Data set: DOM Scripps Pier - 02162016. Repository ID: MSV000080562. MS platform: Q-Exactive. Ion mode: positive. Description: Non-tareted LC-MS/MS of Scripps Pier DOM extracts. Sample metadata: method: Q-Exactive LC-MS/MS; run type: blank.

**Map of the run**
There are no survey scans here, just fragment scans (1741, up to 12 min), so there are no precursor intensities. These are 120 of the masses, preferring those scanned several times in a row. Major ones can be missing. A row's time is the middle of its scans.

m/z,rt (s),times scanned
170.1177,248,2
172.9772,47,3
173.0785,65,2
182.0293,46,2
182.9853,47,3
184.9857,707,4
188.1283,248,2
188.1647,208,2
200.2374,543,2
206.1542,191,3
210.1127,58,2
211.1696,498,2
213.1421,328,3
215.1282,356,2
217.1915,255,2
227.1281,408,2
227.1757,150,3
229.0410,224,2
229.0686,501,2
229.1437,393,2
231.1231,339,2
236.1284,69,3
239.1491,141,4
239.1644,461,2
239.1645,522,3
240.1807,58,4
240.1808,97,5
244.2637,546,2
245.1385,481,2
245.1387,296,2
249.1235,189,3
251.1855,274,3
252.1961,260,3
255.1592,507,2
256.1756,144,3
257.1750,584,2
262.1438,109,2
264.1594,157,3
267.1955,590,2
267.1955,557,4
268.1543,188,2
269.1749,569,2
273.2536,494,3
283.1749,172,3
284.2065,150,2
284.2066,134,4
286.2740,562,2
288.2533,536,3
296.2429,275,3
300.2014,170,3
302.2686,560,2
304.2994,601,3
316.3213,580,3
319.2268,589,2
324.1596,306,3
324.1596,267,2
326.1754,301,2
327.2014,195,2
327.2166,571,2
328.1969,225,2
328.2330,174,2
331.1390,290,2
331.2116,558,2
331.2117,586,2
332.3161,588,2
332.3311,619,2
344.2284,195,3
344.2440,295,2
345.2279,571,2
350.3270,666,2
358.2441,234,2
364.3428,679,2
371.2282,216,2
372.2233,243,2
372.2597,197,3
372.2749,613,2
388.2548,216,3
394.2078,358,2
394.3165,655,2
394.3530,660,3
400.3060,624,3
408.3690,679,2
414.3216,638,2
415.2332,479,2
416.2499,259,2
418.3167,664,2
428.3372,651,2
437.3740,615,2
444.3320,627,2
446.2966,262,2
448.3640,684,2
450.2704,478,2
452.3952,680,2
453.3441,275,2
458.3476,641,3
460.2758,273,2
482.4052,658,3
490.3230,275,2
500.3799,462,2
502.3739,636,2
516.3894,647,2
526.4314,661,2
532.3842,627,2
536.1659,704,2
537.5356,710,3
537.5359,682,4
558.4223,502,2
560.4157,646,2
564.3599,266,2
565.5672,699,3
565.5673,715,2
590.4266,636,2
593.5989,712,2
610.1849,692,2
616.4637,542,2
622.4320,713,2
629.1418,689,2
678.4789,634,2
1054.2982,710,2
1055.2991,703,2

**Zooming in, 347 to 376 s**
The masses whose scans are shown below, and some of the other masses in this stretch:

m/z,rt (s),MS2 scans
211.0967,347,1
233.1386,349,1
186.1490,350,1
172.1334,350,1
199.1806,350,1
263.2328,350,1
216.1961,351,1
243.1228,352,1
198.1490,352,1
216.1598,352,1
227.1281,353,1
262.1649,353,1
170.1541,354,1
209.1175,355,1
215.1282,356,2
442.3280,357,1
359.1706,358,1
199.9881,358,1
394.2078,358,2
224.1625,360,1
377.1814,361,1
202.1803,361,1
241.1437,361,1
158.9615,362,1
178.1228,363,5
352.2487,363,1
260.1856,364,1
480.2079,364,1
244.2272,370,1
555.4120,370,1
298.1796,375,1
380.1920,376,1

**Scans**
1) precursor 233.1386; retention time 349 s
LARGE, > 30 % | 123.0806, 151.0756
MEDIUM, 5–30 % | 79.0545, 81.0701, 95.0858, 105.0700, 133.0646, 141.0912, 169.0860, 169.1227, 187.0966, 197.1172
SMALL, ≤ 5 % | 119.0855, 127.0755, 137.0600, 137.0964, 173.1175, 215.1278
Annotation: Likely formula C11H20O5 ([M+H]+, ion C11H21O5+). (p = 0.95).
Fragment ions: 79.0545 = C6H7+ | 81.0701 = C6H9+ | 95.0858 = C7H11+ | 105.0700 = C8H9+ | 123.0806 = C8H11O+ | 133.0646 = C9H9O+ | 137.0600 = C8H9O2+ | 141.0912 = C8H13O2+ loss of C3H8O3 | 151.0756 = C9H11O2+ | 169.0860 = C9H13O3+ | 169.1227 = C10H17O2+ loss of CH2O2 + H2O | 187.0966 = C9H15O4+ loss of C2H6O | 197.1172 = C11H17O3+ loss of 2 H2O

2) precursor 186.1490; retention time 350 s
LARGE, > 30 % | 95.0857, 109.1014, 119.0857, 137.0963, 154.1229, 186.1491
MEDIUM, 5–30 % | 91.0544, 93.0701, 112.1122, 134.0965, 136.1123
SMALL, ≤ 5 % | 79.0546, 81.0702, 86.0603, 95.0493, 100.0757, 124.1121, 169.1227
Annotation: Composition C10H20NO2+; not identified further. (p = 1.00).
Fragment ions: 81.0702 = C6H9+ | 91.0544 = C7H7+ | 93.0701 = C7H9+ | 95.0857 = C7H11+ loss of C3H9NO2 | 100.0757 = C5H10NO+ loss of C5H10O | 109.1014 = C8H13+ loss of C2H7NO2 | 112.1122 = C7H14N+ loss of C3H6O2 | 119.0857 = C9H11+ | 134.0965 = C9H12N+ | 136.1123 = C9H14N+ | 137.0963 = C9H13O+ | 154.1229 = C9H16NO+ loss of CH4O | 186.1491 = C10H20NO2+ (precursor)

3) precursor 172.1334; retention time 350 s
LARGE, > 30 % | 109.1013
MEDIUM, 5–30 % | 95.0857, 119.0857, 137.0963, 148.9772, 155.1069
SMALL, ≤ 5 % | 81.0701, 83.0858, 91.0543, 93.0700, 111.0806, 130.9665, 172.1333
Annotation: Likely formula C9H14O2 ([M+NH4]+, ion C9H18NO2+). (p = 0.83).
Fragment ions: 81.0701 = C6H9+ loss of C3H9NO2 | 83.0858 = C6H11+ loss of C3H7NO2 | 95.0857 = C7H11+ loss of C2H7NO2 | 109.1013 = C8H13+ loss of CH5NO2 | 119.0857 = C9H11+ loss of 2 H2O + NH3 | 137.0963 = C9H13O+ loss of H2O + NH3 | 155.1069 = C9H15O2+ loss of NH3 | 172.1333 = C9H18NO2+ (precursor)

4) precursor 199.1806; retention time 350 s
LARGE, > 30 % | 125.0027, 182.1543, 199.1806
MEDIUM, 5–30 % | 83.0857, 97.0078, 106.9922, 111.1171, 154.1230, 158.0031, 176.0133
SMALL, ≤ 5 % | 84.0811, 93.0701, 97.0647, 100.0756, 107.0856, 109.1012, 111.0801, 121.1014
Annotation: Best ion formula, uncertain: C11H23N2O+. The call may need more than this one scan.

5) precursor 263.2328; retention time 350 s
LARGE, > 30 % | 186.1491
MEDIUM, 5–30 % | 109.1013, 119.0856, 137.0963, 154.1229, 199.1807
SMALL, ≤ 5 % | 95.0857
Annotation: Candidate ion formulas, none certain: C13H31N2O3+ 0.56. Top candidate: [M+H]+ of C13H30N2O3. Assuming C13H31N2O3+: fragments: 199.1807 C11H23N2O+, 186.1491 C10H20NO2+, 137.0963 C9H13O+, 119.0856 C9H11+, 109.1013 C8H13+, 95.0857 C7H11+. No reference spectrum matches.

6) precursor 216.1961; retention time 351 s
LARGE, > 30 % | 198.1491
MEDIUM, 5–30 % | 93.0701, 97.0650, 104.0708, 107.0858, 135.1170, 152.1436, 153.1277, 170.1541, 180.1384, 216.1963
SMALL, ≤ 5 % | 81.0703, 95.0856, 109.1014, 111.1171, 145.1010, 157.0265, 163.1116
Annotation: Composition C12H26NO2+; not identified further. Some main peaks are unassigned, so the spectrum may be mixed.

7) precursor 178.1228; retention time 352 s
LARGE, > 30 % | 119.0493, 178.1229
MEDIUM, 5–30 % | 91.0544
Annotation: Composition C11H16NO+; not identified further. (p = 1.00).
Fragment ions: 91.0544 = C7H7+ loss of C4H9NO | 119.0493 = C8H7O+ loss of C3H9N | 178.1229 = C11H16NO+ (precursor)

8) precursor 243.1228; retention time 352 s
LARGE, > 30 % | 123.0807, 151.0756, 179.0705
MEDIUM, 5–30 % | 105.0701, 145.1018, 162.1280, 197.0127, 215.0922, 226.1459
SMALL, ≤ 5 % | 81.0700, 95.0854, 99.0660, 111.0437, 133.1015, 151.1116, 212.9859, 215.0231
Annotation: Best ion formula, uncertain: C12H19O5+. (p = 0.81).
Ranked candidates for C12H18O5 [M+H]+: CCOC(C)(C)C=C1C=C(C(=O)O)C(O)CO1: 0.06 | COC(=O)C1C(C(=O)OC)C2(C)CCC1(C)O2: 0.05 | other: 0.89
Fragment ions: 81.0700 = C6H9+ | 95.0854 = C7H11+ | 105.0701 = C8H9+ | 123.0807 = C8H11O+ | 145.1018 = C11H13+ | 151.0756 = C9H11O2+ loss of C3H8O3 | 179.0705 = C10H11O3+ | 215.0922 = C10H15O5+ loss of C2H4

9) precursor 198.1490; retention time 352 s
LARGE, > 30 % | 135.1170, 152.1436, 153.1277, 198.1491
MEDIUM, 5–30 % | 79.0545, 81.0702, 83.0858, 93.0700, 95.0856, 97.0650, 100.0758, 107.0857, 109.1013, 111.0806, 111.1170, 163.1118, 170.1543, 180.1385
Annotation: Composition C11H20NO2+; not identified further. (p = 1.00).
Fragment ions: 79.0545 = C6H7+ | 81.0702 = C6H9+ | 83.0858 = C6H11+ | 93.0700 = C7H9+ | 95.0856 = C7H11+ | 97.0650 = C6H9O+ | 100.0758 = C5H10NO+ loss of C6H10O | 107.0857 = C8H11+ loss of C3H9NO2 | 109.1013 = C8H13+ loss of C3H7NO2 | 111.0806 = C7H11O+ loss of C4H9NO | 111.1170 = C8H15+ loss of C3H5NO2 | 135.1170 = C10H15+ loss of CH5NO2 | 152.1436 = C10H18N+ loss of CH2O2 | 153.1277 = C10H17O+ loss of CH3NO | 163.1118 = C11H15O+ loss of H2O + NH3 | 170.1543 = C10H20NO+ loss of CO | 180.1385 = C11H18NO+ loss of H2O | 198.1491 = C11H20NO2+ (precursor)

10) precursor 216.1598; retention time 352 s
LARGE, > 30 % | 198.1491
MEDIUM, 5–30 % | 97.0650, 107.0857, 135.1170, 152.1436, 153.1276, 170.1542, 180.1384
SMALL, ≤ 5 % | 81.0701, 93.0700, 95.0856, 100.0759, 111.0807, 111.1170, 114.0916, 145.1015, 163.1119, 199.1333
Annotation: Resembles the [M+H]+ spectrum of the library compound (CCCC(C)CC(CN)CC(=O)O, m/z 188.1645); the precursor differs by +CO. (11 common, 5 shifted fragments) Formula C11H21NO3, [M+H]+. The scaffold is a hypothesis.
Fragment ions: 81.0701 = C6H9+ | 93.0700 = C7H9+ | 95.0856 = C7H11+ | 97.0650 = C6H9O+ | 100.0759 = C5H10NO+ | 107.0857 = C8H11+ | 111.0807 = C7H11O+ | 111.1170 = C8H15+ | 135.1170 = C10H15+ | 152.1436 = C10H18N+ loss of CH2O2 + H2O | 153.1276 = C10H17O+ loss of CH5NO2 | 163.1119 = C11H15O+ loss of 2 H2O + NH3 | 170.1542 = C10H20NO+ loss of CH2O2 | 180.1384 = C11H18NO+ loss of 2 H2O | 198.1491 = C11H20NO2+ loss of H2O | 199.1333 = C11H19O3+ loss of NH3

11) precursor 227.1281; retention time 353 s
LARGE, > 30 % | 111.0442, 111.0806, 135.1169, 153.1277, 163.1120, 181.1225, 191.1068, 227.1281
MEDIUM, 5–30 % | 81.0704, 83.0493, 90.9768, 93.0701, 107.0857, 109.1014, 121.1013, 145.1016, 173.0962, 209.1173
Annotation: Composition C12H19O4+; not identified further. Possibly formed in the source. (p = 1.00).
Fragment ions: 81.0704 = C6H9+ | 83.0493 = C5H7O+ | 93.0701 = C7H9+ | 107.0857 = C8H11+ | 109.1014 = C8H13+ | 111.0442 = C6H7O2+ | 111.0806 = C7H11O+ | 121.1013 = C9H13+ | 135.1169 = C10H15+ loss of C2H4O4 | 145.1016 = C11H13+ | 153.1277 = C10H17O+ loss of C2H2O3 | 163.1120 = C11H15O+ loss of CH2O2 + H2O | 173.0962 = C12H13O+ loss of 3 H2O | 181.1225 = C11H17O2+ loss of CH2O2 | 191.1068 = C12H15O2+ loss of 2 H2O | 209.1173 = C12H17O3+ loss of H2O | 227.1281 = C12H19O4+ (precursor)

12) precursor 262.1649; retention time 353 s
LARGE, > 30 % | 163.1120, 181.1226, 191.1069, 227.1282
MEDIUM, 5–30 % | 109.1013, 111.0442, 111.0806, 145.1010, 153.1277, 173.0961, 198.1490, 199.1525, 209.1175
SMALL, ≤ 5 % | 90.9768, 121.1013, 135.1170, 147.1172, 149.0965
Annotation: Likely formula C12H20O5 ([M+NH4]+, ion C12H24NO5+). (p = 0.97).
Fragment ions: 109.1013 = C8H13+ | 111.0442 = C6H7O2+ | 111.0806 = C7H11O+ | 135.1170 = C10H15+ | 145.1010 = C11H13+ | 153.1277 = C10H17O+ | 163.1120 = C11H15O+ | 173.0961 = C12H13O+ | 181.1226 = C11H17O2+ | 191.1069 = C12H15O2+ | 198.1490 = C11H20NO2+ loss of CH2O2 + H2O | 209.1175 = C12H17O3+ loss of 2 H2O + NH3 | 227.1282 = C12H19O4+ loss of H2O + NH3

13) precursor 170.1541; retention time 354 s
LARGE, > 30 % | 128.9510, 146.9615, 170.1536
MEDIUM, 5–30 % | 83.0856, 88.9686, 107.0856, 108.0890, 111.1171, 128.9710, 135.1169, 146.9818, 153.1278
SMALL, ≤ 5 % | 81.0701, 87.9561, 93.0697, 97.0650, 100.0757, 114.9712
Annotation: Best ion formula, uncertain: C10H20NO+. Some main peaks are unassigned, so the spectrum may be mixed.

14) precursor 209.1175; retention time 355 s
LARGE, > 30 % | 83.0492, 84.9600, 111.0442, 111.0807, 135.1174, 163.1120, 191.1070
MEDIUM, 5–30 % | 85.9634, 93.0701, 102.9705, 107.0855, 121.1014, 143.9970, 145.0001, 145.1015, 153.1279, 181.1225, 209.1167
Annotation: Elutes with scan 12, and the two masses fit one molecule, C12H20O5, as [M+NH4]+ there and [M+H-2H2O]+ here. The ion is then C12H17O3+.
Fragment ions: 83.0492 = C5H7O+ | 93.0701 = C7H9+ | 107.0855 = C8H11+ | 111.0442 = C6H7O2+ loss of C6H10O | 111.0807 = C7H11O+ loss of C5H6O2 | 121.1014 = C9H13+ loss of C3H4O3 | 135.1174 = C10H15+ loss of C2H2O3 | 145.1015 = C11H13+ loss of CH2O2 + H2O | 153.1279 = C10H17O+ loss of C2O2 | 163.1120 = C11H15O+ loss of CH2O2 | 181.1225 = C11H17O2+ loss of CO | 191.1070 = C12H15O2+ loss of H2O | 209.1167 = C12H17O3+ (precursor)

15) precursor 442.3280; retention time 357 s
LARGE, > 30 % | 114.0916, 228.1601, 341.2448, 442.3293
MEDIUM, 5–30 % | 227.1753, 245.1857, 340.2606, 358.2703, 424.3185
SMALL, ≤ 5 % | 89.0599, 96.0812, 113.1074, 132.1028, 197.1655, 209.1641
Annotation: Likely formula C23H43N3O5 ([M+H]+, ion C23H44N3O5+). (p = 0.83).
Fragment ions: 114.0916 = C6H12NO+ | 227.1753 = C12H23N2O2+ | 228.1601 = C12H22NO3+ | 245.1857 = C12H25N2O3+ | 340.2606 = C18H34N3O3+ | 341.2448 = C18H33N2O4+ | 358.2703 = C18H36N3O4+ loss of C5H8O | 424.3185 = C23H42N3O4+ loss of H2O | 442.3293 = C23H44N3O5+ (precursor)

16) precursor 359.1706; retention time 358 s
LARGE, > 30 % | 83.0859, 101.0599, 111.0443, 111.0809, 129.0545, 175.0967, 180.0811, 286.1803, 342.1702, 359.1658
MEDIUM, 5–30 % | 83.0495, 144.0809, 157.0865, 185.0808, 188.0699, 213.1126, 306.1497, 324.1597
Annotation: Losses from the precursor: C6H10O4 to 213.1126. Low-mass fragments fit 157.0865 C8H13O3+, 144.0809 C10H10N+, 111.0809 C7H11O+, 111.0443 C6H7O2+, 101.0599 C5H9O2+, 83.0859 C6H11+, 83.0495 C5H7O+. No confident formula. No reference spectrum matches.

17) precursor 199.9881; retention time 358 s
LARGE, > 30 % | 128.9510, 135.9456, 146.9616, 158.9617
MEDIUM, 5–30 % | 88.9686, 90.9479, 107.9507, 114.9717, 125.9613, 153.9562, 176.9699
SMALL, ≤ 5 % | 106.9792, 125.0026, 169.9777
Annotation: Reads as inorganic or metal-containing ion. (p = 0.80)

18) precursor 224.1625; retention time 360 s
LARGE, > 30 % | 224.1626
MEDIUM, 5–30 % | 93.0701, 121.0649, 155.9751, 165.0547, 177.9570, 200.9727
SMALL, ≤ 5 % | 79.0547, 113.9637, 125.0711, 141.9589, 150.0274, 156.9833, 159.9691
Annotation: Composition C11H23NNaO2+; not identified further. Another ion of the same compound would help confirm this.

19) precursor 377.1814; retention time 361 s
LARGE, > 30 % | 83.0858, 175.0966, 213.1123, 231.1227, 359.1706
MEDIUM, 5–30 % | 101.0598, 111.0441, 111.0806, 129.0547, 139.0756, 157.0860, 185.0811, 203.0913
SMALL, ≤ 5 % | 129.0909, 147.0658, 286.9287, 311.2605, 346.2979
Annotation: Probably not a sample metabolite as such: magnesium adduct ion, MgC17H27N3O5+. (p = 0.54)

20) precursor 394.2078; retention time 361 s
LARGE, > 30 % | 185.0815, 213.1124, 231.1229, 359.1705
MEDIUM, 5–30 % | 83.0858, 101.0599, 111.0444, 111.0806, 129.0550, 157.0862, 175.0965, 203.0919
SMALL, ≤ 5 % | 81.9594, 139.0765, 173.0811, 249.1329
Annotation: Likely formula C17H28O9 ([M+NH4]+, ion C17H32NO9+). (p = 0.95).
Fragment ions: 83.0858 = C6H11+ | 101.0599 = C5H9O2+ | 111.0444 = C6H7O2+ | 111.0806 = C7H11O+ | 129.0550 = C6H9O3+ | 157.0862 = C8H13O3+ | 175.0965 = C8H15O4+ | 185.0815 = C9H13O4+ | 203.0919 = C9H15O5+ | 213.1124 = C11H17O4+ | 231.1229 = C11H19O5+ | 359.1705 = C17H27O8+ loss of H2O + NH3

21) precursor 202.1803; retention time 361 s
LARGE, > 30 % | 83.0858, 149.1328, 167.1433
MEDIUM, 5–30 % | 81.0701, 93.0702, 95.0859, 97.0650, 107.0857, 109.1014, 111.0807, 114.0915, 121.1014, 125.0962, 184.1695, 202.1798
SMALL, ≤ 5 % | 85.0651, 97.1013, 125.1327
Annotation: Composition C11H24NO2+; not identified further. (p = 1.00).
Fragment ions: 81.0701 = C6H9+ | 83.0858 = C6H11+ | 85.0651 = C5H9O+ | 93.0702 = C7H9+ | 95.0859 = C7H11+ | 97.0650 = C6H9O+ | 97.1013 = C7H13+ | 107.0857 = C8H11+ | 109.1014 = C8H13+ | 111.0807 = C7H11O+ | 114.0915 = C6H12NO+ loss of C5H12O | 121.1014 = C9H13+ | 125.0962 = C8H13O+ | 125.1327 = C9H17+ loss of C2H7NO2 | 149.1328 = C11H17+ loss of 2 H2O + NH3 | 167.1433 = C11H19O+ loss of H2O + NH3 | 184.1695 = C11H22NO+ loss of H2O | 202.1798 = C11H24NO2+ (precursor)

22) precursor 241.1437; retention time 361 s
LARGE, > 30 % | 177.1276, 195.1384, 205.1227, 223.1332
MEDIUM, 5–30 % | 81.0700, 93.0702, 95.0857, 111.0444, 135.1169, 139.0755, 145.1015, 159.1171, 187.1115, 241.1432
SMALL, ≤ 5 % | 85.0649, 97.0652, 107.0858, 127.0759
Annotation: Likely formula C13H20O4 ([M+H]+, ion C13H21O4+). (p = 0.75).
Fragment ions: 81.0700 = C6H9+ | 85.0649 = C5H9O+ | 93.0702 = C7H9+ | 95.0857 = C7H11+ | 97.0652 = C6H9O+ | 107.0858 = C8H11+ | 111.0444 = C6H7O2+ | 127.0759 = C7H11O2+ | 135.1169 = C10H15+ | 139.0755 = C8H11O2+ | 145.1015 = C11H13+ | 159.1171 = C12H15+ | 177.1276 = C12H17O+ loss of CH2O2 + H2O | 187.1115 = C13H15O+ loss of 3 H2O | 195.1384 = C12H19O2+ loss of CH2O2 | 205.1227 = C13H17O2+ loss of 2 H2O | 223.1332 = C13H19O3+ loss of H2O | 241.1432 = C13H21O4+ (precursor)

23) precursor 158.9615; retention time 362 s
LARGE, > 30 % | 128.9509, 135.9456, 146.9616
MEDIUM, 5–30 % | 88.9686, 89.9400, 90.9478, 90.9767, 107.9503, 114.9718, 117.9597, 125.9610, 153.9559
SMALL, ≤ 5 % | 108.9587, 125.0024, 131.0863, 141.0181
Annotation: Reads as salt cluster ion. (p = 0.80)

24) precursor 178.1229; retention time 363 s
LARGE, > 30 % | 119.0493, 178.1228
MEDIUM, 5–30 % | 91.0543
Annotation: Composition C11H16NO+; not identified further. (p = 1.00).
Fragment ions: 91.0543 = C7H7+ loss of C4H9NO | 119.0493 = C8H7O+ loss of C3H9N | 178.1228 = C11H16NO+ (precursor)

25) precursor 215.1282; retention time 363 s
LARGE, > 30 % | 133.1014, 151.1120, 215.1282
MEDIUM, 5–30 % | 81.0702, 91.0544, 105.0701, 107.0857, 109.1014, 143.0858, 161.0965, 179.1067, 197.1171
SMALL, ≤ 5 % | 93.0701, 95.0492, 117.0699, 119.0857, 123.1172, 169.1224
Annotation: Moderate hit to 2-Undecenedioic acid, O=C(O)C=CCCCCCCCC(=O)O; C11H18O4 as [M+H]+. The formula is firmer than the structure. Lipid shorthand: FA 11:2;O2. Class: Fatty Acyls.
Fragment ions: 81.0702 = C6H9+ | 91.0544 = C7H7+ | 93.0701 = C7H9+ | 95.0492 = C6H7O+ | 105.0701 = C8H9+ | 107.0857 = C8H11+ | 109.1014 = C8H13+ | 123.1172 = C9H15+ loss of C2H4O4 | 133.1014 = C10H13+ | 151.1120 = C10H15O+ loss of CH2O2 + H2O | 215.1282 = C11H19O4+ (precursor)

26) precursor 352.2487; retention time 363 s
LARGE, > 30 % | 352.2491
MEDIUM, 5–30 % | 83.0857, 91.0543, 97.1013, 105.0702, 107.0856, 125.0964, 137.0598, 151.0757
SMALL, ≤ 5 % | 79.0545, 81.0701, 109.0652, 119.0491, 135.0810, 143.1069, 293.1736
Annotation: Composition C20H34NO4+; not identified further. (p = 0.98).
Fragment ions: 79.0545 = C6H7+ | 83.0857 = C6H11+ | 91.0543 = C7H7+ | 97.1013 = C7H13+ | 105.0702 = C8H9+ | 107.0856 = C8H11+ | 109.0652 = C7H9O+ | 119.0491 = C8H7O+ | 125.0964 = C8H13O+ | 135.0810 = C9H11O+ | 137.0598 = C8H9O2+ | 143.1069 = C8H15O2+ | 151.0757 = C9H11O2+ | 352.2491 = C20H34NO4+ (precursor)

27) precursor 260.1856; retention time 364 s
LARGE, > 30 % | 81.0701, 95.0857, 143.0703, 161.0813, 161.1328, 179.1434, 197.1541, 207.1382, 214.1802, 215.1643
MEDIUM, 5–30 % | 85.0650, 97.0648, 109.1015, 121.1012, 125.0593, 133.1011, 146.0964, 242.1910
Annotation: Composition C13H26NO4+; not identified further. (p = 0.99).
Fragment ions: 81.0701 = C6H9+ | 85.0650 = C5H9O+ | 95.0857 = C7H11+ | 97.0648 = C6H9O+ | 109.1015 = C8H13+ | 121.1012 = C9H13+ | 125.0593 = C7H9O2+ | 133.1011 = C10H13+ | 143.0703 = C7H11O3+ | 161.0813 = C7H13O4+ loss of C6H13N | 161.1328 = C12H17+ | 179.1434 = C12H19O+ | 197.1541 = C12H21O2+ loss of CH5NO2 | 207.1382 = C13H19O2+ loss of 2 H2O + NH3 | 214.1802 = C12H24NO2+ loss of CH2O2 | 215.1643 = C12H23O3+ loss of CH3NO

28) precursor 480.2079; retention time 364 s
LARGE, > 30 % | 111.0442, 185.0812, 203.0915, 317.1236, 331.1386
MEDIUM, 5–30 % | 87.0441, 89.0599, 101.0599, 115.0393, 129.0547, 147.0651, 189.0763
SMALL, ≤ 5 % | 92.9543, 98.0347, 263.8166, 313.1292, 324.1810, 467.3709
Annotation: Likely formula C20H30O12 ([M+NH4]+, ion C20H34NO12+). (p = 0.97). Class: Glycerolipids.
Fragment ions: 87.0441 = C4H7O2+ | 89.0599 = C4H9O2+ | 101.0599 = C5H9O2+ | 111.0442 = C6H7O2+ | 115.0393 = C5H7O3+ | 129.0547 = C6H9O3+ | 147.0651 = C6H11O4+ | 185.0812 = C9H13O4+ | 189.0763 = C8H13O5+ | 203.0915 = C9H15O5+ | 313.1292 = C15H21O7+ | 317.1236 = C14H21O8+ | 331.1386 = C15H23O8+

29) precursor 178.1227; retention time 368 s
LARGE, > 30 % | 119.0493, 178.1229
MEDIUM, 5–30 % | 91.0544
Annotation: Composition C11H16NO+; not identified further. (p = 1.00).
Ranked candidates for C11H16NO [M]+: trimethyl(phenacyl)azanium, C[N+](C)(C)CC(=O)c1ccccc1: 0.28 | (2-formylphenyl)methyl-trimethylazanium, C[N+](C)(C)Cc1ccccc1C=O: 0.18 | [(E)-2-(4-hydroxyphenyl)ethenyl]-trimethylazanium, C[N+](C)(C)C=Cc1ccc(O)cc1: 0.13 | trimethyl-(4-methylbenzoyl)azanium, Cc1ccc(C(=O)[N+](C)(C)C)cc1: 0.05 | other: 0.36
Fragment ions: 91.0544 = C7H7+ loss of C4H9NO | 119.0493 = C8H7O+ loss of C3H9N | 178.1229 = C11H16NO+ (precursor)

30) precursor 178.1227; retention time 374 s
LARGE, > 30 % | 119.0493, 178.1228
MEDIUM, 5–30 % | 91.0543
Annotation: Composition C11H16NO+; not identified further. (p = 1.00).
Ranked candidates for C11H16NO [M]+: trimethyl(phenacyl)azanium, C[N+](C)(C)CC(=O)c1ccccc1: 0.28 | (2-formylphenyl)methyl-trimethylazanium, C[N+](C)(C)Cc1ccccc1C=O: 0.18 | [(E)-2-(4-hydroxyphenyl)ethenyl]-trimethylazanium, C[N+](C)(C)C=Cc1ccc(O)cc1: 0.13 | trimethyl-(4-methylbenzoyl)azanium, Cc1ccc(C(=O)[N+](C)(C)C)cc1: 0.05 | other: 0.36
Fragment ions: 91.0543 = C7H7+ loss of C4H9NO | 119.0493 = C8H7O+ loss of C3H9N | 178.1228 = C11H16NO+ (precursor)

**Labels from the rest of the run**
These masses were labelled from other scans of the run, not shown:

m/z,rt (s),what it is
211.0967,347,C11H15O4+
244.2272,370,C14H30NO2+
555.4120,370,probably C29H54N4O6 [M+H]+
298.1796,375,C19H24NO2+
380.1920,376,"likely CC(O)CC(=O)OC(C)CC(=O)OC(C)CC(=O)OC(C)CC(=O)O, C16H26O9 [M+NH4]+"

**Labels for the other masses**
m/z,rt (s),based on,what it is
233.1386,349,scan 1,probably C11H20O5 [M+H]+
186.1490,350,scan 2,C10H20NO2+
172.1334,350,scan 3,probably C9H14O2 [M+NH4]+
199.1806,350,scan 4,tentatively C11H23N2O+
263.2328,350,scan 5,not assigned
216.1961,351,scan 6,probably C12H26NO2+ (the spectrum may be mixed)
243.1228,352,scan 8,tentatively C12H19O5+
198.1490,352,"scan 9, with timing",probably [M+H-H2O]+ of the molecule that gives 216.1598 (C11H21NO3)
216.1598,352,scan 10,probably C11H21NO3 [M+H]+
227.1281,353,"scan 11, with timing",probably [M+H-H2O]+ of the molecule that gives 262.1649 (C12H20O5)
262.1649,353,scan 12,probably C12H20O5 [M+NH4]+
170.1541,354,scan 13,tentatively C10H20NO+ (the spectrum may be mixed)
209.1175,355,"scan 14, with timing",probably [M+H-2H2O]+ of the molecule that gives 262.1649 (C12H20O5)
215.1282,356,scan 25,"tentatively 2-Undecenedioic acid or an isomer, C11H18O4 [M+H]+"
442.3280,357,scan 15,probably C23H43N3O5 [M+H]+
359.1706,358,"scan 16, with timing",probably [M+H-H2O]+ of the molecule that gives 394.2078 (C17H28O9)
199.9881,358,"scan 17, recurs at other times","probably an inorganic or metal-containing ion (perhaps background, or a peak's tail)"
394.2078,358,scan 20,probably C17H28O9 [M+NH4]+
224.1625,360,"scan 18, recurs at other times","probably C11H23NNaO2+ (perhaps background, or a peak's tail)"
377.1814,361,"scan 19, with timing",probably [M+H]+ of the molecule that gives 394.2078 (C17H28O9)
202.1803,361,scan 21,C11H24NO2+
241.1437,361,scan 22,probably C13H20O4 [M+H]+
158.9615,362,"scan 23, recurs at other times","probably a salt cluster ion (perhaps background, or a peak's tail)"
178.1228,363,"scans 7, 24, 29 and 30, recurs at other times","C11H16NO+ (perhaps background, or a peak's tail)"
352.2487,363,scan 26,C20H34NO4+
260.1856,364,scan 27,C13H26NO4+
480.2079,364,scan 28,probably C20H30O12 [M+NH4]+

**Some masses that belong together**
- At 352 s, 2 masses probably come from one molecule, C11H21NO3: 216.1598 [M+H]+ and 198.1490 [M+H-H2O]+.
- At 353 s, 3 masses probably come from one molecule, C12H20O5: 262.1649 [M+NH4]+, 227.1281 [M+H-H2O]+ and 209.1175 [M+H-2H2O]+.
- At 358 s, 3 masses probably come from one molecule, C17H28O9: 394.2078 [M+NH4]+, 377.1814 [M+H]+ and 359.1706 [M+H-H2O]+.